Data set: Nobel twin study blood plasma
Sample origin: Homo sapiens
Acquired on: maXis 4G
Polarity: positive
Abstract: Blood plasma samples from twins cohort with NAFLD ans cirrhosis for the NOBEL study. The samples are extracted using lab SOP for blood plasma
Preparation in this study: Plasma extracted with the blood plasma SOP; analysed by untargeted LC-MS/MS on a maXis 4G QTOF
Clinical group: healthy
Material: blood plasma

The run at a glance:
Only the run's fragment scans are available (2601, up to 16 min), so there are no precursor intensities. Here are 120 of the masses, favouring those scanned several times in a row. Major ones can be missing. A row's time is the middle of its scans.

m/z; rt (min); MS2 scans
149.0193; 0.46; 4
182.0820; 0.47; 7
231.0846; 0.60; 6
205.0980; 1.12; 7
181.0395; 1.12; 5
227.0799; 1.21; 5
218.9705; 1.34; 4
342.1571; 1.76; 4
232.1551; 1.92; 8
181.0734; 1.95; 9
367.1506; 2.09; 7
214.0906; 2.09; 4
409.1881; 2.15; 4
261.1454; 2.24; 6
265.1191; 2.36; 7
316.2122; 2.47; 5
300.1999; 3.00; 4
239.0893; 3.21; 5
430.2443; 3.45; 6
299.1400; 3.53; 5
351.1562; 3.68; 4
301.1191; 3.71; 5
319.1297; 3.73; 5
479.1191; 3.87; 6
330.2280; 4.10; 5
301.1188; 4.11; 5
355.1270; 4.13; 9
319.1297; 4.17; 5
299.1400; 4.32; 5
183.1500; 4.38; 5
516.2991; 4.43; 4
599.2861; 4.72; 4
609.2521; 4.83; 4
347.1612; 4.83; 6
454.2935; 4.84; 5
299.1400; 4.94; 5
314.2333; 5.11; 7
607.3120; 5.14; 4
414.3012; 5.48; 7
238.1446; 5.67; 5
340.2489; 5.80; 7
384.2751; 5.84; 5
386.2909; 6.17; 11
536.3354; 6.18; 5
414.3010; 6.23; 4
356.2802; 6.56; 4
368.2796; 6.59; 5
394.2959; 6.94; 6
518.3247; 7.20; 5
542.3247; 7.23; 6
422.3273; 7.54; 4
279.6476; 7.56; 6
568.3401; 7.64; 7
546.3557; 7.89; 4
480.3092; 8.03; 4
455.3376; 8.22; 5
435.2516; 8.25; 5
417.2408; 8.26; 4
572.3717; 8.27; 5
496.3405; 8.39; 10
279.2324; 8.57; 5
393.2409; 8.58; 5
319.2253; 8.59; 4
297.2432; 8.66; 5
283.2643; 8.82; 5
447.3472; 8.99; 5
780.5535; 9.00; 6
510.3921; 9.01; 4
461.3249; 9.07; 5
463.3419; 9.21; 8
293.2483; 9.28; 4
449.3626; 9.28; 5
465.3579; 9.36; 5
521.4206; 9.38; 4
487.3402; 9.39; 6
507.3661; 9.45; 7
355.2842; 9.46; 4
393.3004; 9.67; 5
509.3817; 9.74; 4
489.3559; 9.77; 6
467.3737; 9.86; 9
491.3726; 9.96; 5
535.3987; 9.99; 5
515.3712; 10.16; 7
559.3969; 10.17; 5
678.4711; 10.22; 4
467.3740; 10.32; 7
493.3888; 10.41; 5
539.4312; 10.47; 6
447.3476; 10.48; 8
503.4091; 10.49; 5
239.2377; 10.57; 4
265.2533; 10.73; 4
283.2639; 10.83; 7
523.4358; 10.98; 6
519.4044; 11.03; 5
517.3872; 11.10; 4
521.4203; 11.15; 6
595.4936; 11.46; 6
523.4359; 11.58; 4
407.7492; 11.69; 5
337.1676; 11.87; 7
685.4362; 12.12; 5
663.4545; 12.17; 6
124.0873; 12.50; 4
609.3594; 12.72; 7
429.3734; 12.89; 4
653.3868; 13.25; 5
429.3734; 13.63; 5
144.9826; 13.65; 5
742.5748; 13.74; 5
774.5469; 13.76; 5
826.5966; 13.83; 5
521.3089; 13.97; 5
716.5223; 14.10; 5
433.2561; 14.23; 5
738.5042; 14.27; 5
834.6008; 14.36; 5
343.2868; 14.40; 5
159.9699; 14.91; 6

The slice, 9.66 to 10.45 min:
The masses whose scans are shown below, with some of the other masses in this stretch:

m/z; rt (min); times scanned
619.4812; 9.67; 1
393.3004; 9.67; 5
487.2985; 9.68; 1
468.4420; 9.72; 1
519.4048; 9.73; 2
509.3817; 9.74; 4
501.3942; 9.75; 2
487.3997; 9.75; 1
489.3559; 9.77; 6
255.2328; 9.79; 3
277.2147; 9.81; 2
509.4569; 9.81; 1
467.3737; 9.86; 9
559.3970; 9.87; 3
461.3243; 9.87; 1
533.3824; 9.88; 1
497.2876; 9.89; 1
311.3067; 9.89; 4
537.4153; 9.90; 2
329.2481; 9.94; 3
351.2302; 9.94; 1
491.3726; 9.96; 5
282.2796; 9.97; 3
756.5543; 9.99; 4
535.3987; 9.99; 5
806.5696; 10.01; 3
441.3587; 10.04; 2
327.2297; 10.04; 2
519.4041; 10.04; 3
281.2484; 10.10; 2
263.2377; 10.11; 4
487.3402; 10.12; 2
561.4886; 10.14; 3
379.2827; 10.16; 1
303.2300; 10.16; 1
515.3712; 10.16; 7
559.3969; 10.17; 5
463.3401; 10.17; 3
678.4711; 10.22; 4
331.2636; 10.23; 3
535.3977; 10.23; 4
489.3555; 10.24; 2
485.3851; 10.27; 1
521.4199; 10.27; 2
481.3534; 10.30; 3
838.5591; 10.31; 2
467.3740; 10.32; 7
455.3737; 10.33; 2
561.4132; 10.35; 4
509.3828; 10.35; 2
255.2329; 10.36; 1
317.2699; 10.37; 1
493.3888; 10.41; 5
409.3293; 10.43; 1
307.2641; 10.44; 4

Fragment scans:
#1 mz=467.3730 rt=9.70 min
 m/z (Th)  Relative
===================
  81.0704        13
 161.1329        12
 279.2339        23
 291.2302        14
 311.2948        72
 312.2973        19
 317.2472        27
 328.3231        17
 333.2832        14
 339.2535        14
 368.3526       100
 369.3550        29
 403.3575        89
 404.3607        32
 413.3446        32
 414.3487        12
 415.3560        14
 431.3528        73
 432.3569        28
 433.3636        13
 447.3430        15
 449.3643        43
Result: Neutral losses: H2O to 449.3643, 2 H2O to 431.3528, CH2O2 + H2O to 403.3575. Peaks explained: 431.3528 C28H47O3+, 403.3575 C27H47O2+. Ion formula probably C28H51O5+. Estimated probability 0.82.

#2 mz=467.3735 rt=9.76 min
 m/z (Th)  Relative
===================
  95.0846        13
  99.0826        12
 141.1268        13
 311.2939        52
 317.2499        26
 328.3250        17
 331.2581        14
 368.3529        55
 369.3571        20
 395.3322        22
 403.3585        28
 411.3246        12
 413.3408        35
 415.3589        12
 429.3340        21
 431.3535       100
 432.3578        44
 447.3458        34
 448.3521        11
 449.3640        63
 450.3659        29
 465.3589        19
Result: Neutral losses: H2O to 449.3640, 2 H2O to 431.3535, 3 H2O to 413.3408, CH2O2 + H2O to 403.3585. Ion formula probably C28H51O5+. A better scan would help confirm this.

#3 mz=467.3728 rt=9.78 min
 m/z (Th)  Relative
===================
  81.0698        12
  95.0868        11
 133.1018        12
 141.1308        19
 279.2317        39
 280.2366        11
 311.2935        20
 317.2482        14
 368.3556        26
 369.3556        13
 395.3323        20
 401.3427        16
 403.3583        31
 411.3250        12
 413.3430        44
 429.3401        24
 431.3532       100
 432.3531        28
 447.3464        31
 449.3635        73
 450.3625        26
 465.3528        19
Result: Fragment formulas: 449.3635 C28H49O4+, 431.3532 C28H47O3+, 413.3430 C28H45O2+, 403.3583 C27H47O2+, 395.3323 C28H43O+, 279.2317 C18H31O2+. Ion formula probably C28H51O5+. Estimated probability 0.82.

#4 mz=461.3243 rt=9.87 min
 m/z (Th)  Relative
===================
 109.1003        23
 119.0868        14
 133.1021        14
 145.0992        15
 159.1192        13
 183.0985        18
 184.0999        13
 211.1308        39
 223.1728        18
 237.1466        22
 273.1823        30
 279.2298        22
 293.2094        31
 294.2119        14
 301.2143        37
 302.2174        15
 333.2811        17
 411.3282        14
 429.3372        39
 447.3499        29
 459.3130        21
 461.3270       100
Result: By mass alone: 133.1021 C10H13+, 119.0868 C9H11+.

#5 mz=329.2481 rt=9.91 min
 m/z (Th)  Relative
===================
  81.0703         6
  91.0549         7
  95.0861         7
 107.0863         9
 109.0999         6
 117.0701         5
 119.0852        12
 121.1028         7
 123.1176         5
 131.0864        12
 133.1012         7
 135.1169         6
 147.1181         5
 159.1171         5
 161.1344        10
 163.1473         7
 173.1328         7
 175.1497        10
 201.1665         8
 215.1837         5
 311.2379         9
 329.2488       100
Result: Assigned ions: 311.2379 C22H31O+, 175.1497 C13H19+, 133.1012 C10H13+, 131.0864 C10H11+, 119.0852 C9H11+, 107.0863 C8H11+. The ion is C22H33O2+. Estimated probability 1.00.

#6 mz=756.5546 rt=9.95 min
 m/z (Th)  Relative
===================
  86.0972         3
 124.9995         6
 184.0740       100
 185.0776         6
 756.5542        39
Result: Assigned product ions: 184.0740 C5H15NO4P+, 124.9995 C2H6O4P+. C42H79NO8P+; most likely C42H78NO8P as [M+H]+. No structure assigned. Estimated probability 0.98. Likely class: Glycerophospholipids.

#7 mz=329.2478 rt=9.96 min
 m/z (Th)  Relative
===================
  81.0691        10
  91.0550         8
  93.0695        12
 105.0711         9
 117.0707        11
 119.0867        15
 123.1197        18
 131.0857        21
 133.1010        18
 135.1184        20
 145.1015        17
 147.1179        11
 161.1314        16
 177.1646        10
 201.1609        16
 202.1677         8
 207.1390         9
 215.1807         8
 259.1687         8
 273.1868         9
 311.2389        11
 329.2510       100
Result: Assigned ions: 135.1184 C10H15+, 133.1010 C10H13+, 131.0857 C10H11+. The ion is C22H33O2+. Estimated probability 1.00.

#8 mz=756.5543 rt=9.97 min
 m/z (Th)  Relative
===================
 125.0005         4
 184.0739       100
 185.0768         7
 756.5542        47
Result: Fragment formulas: 184.0739 C5H15NO4P+, 125.0005 C2H6O4P+. Fragments are those of a phosphatidylcholine. Mass fits PC 34:3, C42H78NO8P, as [M+H]+.

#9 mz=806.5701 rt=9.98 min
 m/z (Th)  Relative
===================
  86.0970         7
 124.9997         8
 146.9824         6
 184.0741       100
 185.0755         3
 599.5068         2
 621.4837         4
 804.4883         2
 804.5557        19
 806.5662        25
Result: Fragments: 184.0741 C5H15NO4P+, 124.9997 C2H6O4P+, 86.0970 C5H12N+. C46H81NO8P+; most likely C46H80NO8P as [M+H]+. No structure assigned. Estimated probability 0.93. Likely class: Glycerophospholipids.

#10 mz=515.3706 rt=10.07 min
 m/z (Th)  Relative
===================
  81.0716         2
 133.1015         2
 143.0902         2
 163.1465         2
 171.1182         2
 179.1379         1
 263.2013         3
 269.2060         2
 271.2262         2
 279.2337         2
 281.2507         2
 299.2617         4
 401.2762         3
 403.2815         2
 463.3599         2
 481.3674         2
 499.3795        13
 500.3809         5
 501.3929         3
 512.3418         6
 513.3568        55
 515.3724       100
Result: Ion formula probably C30H52NaO5+. A better scan would help confirm this.

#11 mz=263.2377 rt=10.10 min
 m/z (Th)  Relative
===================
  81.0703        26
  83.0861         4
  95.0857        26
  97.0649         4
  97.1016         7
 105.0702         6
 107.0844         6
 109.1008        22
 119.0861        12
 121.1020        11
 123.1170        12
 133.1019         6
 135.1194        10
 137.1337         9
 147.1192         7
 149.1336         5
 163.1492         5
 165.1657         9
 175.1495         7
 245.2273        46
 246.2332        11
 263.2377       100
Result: Neutral losses: H2O to 245.2273. Fragments: 245.2273 C18H29+, 95.0857 C7H11+. The ion is C18H31O+. Estimated probability 1.00. Likely class: Fatty Acyls.

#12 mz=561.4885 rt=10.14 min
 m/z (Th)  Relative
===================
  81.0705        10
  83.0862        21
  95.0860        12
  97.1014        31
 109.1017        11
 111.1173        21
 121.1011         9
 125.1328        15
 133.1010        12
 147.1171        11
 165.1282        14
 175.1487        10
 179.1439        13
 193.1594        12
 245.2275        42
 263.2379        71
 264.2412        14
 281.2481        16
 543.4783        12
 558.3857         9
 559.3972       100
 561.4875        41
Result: Neutral losses: H2O to 543.4783. Fragment formulas: 263.2379 C18H31O+, 245.2275 C18H29+, 97.1014 C7H13+. The ion is C36H65O4+. Estimated probability 1.00.

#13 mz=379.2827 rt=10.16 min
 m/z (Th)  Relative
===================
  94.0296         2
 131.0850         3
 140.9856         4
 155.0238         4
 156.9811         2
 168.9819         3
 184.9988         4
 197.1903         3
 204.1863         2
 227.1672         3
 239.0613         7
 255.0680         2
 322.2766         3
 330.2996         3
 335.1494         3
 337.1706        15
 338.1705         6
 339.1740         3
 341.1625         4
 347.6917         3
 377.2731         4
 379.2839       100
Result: Ion formula probably C21H40NaO4+. Another ion of the same compound would help confirm this.

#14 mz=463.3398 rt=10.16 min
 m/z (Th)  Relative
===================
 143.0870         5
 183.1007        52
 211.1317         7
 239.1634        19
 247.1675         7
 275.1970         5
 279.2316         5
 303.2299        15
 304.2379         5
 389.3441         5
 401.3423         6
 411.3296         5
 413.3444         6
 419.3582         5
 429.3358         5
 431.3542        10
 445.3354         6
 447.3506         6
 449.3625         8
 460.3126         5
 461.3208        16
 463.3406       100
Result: Ion formula probably C28H47O5+. A better scan would help confirm this.

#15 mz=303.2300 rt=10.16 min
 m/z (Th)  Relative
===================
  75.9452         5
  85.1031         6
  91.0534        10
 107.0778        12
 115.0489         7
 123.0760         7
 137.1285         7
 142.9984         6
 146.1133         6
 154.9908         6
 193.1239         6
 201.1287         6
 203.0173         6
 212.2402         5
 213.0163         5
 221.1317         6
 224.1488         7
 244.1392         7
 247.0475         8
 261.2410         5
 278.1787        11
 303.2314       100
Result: Ion formula probably C18H32NaO2+. A better scan would help confirm this.

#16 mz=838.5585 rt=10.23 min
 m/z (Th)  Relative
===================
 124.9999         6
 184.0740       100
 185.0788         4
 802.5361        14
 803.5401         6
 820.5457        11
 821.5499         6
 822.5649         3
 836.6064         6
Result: Neutral losses: 2 H2O to 802.5361. The ion is C46H81NO10P+. A better scan would help confirm this. Estimated probability 0.95.

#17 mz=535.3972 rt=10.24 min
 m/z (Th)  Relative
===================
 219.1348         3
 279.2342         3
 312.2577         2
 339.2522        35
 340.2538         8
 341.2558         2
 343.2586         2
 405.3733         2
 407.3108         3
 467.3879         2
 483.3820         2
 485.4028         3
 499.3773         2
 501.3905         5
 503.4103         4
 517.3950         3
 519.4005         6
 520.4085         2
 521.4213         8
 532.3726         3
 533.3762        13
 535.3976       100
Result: Assigned ions: 339.2522 C18H36NaO4+, 279.2342 C18H31O2+. Ion formula probably C30H56NaO6+.

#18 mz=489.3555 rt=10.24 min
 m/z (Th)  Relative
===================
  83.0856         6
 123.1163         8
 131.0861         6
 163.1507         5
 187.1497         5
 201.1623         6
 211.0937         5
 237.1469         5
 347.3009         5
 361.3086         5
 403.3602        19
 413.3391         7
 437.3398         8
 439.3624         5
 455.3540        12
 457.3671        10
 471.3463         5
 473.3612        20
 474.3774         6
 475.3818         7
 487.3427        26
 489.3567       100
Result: Neutral losses: H2O to 471.3463. Ion formula probably C28H50NaO5+. A better scan would help confirm this.

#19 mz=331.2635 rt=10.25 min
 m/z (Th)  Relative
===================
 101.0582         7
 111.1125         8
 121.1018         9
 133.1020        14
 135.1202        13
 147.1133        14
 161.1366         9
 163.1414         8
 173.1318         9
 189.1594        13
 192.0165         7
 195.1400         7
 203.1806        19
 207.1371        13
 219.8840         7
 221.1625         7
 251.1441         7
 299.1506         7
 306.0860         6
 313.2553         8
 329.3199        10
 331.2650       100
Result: Peaks explained: 203.1806 C15H23+, 133.1020 C10H13+. The ion is C22H35O2+.

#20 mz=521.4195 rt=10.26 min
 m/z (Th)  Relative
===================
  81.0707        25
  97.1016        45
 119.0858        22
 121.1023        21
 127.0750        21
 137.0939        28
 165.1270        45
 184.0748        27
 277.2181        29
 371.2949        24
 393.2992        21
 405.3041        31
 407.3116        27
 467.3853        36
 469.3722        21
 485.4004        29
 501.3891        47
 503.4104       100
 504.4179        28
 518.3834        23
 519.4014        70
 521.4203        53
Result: Neutral losses: H2O to 503.4104, 2 H2O to 485.4004. Ion formula probably C32H57O5+. A better scan would help confirm this.

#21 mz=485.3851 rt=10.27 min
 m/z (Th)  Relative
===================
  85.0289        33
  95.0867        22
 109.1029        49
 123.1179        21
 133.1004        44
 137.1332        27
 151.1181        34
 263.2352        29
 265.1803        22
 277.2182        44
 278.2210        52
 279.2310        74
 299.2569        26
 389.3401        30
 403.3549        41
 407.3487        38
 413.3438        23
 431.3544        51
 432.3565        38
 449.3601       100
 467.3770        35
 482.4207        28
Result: Neutral losses: H2O to 467.3770, 3 H2O to 431.3544. Ion formula probably C28H53O6+. A better scan would help confirm this.

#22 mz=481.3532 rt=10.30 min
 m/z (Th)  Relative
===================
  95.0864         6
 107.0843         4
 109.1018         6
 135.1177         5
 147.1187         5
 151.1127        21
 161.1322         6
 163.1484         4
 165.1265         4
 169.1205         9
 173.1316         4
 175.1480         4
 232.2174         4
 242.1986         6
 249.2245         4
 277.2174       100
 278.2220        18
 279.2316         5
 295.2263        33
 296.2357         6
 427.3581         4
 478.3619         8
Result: By mass alone: 151.1127 C10H15O+, 109.1018 C8H13+, 95.0864 C7H11+.

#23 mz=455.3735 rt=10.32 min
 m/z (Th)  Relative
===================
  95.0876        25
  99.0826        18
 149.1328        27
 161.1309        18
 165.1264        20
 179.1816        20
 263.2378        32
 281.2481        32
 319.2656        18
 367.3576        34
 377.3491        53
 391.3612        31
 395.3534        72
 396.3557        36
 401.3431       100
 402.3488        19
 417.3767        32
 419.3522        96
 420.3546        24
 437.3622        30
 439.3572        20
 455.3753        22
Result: Neutral losses: H2O to 437.3622, 2 H2O to 419.3522, 3 H2O to 401.3431, C2H4O2 to 395.3534. Assigned ions: 419.3522 C27H47O3+, 401.3431 C27H45O2+, 395.3534 C25H47O3+, 367.3576 C24H47O2+, 281.2481 C18H33O2+, 263.2378 C18H31O+. Ion formula probably C27H51O5+. Estimated probability 0.85.

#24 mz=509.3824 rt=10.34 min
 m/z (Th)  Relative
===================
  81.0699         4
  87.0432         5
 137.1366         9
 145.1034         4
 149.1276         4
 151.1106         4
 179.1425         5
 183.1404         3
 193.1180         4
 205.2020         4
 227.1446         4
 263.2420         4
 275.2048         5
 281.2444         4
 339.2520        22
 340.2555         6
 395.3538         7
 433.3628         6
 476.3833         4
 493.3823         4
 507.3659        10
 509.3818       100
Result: By mass alone: 81.0699 C6H9+.

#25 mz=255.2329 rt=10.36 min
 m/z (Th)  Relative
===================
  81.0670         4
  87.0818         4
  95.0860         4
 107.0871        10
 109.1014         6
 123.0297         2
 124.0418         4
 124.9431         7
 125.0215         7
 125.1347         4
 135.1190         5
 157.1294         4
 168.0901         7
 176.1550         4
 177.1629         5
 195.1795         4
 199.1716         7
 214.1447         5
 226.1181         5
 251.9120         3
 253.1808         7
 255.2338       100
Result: Neutral losses: C4H8 to 199.1716. Ion formula probably C16H31O2+. A better scan would help confirm this.

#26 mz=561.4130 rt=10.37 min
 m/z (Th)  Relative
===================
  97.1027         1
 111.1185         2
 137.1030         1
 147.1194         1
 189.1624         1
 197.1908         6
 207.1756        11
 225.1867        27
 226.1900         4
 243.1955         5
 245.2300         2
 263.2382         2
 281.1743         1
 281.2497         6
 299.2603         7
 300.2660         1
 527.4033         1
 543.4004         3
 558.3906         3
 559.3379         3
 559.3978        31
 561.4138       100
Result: Ion formula probably C32H58NaO6+. Another ion of the same compound would help confirm this. Estimated probability 0.65.

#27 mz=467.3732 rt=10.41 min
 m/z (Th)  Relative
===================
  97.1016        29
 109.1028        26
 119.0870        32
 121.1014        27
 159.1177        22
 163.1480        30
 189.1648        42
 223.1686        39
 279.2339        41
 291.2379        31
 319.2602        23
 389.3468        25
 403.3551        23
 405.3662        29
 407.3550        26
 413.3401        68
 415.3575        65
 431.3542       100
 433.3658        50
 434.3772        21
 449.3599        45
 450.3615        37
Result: Neutral losses: 2 H2O to 431.3542, C2H4O2 to 407.3550. Ion formula probably C28H51O5+. A better scan would help confirm this.

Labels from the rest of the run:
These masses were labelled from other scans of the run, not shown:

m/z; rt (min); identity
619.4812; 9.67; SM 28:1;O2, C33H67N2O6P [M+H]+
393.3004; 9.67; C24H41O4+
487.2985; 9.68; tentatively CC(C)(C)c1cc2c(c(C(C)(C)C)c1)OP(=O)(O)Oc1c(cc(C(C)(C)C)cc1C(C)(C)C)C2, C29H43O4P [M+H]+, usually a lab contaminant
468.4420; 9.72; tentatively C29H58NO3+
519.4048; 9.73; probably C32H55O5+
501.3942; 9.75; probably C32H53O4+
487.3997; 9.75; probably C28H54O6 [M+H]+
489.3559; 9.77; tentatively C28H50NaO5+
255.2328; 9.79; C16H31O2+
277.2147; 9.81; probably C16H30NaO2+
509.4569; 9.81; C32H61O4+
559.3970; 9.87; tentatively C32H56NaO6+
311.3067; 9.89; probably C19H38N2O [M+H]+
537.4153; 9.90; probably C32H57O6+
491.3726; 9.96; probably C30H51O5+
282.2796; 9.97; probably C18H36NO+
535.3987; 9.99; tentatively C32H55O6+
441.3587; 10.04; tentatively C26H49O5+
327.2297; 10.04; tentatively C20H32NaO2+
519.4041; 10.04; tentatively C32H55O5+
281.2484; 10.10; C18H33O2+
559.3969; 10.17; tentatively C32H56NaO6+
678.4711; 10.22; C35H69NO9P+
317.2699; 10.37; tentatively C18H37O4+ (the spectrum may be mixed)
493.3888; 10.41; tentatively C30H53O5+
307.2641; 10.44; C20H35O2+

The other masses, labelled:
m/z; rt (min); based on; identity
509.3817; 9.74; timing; probably [M+Na]+ of the molecule that gives 487.3997 (C28H54O6)
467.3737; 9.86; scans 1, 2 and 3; tentatively C28H51O5+
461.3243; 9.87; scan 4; unlabelled
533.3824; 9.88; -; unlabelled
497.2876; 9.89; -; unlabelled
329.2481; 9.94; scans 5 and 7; C22H33O2+
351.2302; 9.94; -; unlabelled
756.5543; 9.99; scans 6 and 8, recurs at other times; PC 34:3, C42H78NO8P [M+H]+ (perhaps background, or a peak's tail)
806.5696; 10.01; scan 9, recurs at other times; probably C46H80NO8P [M+H]+ (perhaps background, or a peak's tail)
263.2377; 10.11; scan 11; C18H31O+
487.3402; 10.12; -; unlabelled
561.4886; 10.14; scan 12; C36H65O4+
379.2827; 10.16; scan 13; tentatively C21H40NaO4+
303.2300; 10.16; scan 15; tentatively C18H32NaO2+
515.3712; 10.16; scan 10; tentatively C30H52NaO5+
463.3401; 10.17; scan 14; tentatively C28H47O5+
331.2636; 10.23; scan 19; probably C22H35O2+
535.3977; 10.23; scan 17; tentatively C30H56NaO6+
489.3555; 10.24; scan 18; tentatively C28H50NaO5+
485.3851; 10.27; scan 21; tentatively C28H53O6+
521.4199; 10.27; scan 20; tentatively C32H57O5+
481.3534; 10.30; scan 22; unlabelled
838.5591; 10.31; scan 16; probably C46H81NO10P+
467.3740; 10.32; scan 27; tentatively C28H51O5+
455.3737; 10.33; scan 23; tentatively C27H51O5+
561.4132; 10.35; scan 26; tentatively C32H58NaO6+
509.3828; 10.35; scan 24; unlabelled
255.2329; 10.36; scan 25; tentatively C16H31O2+
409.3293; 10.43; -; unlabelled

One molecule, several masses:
- At 9.75 min, 2 masses probably come from one molecule, C28H54O6: 487.3997 [M+H]+ and 509.3817 [M+Na]+.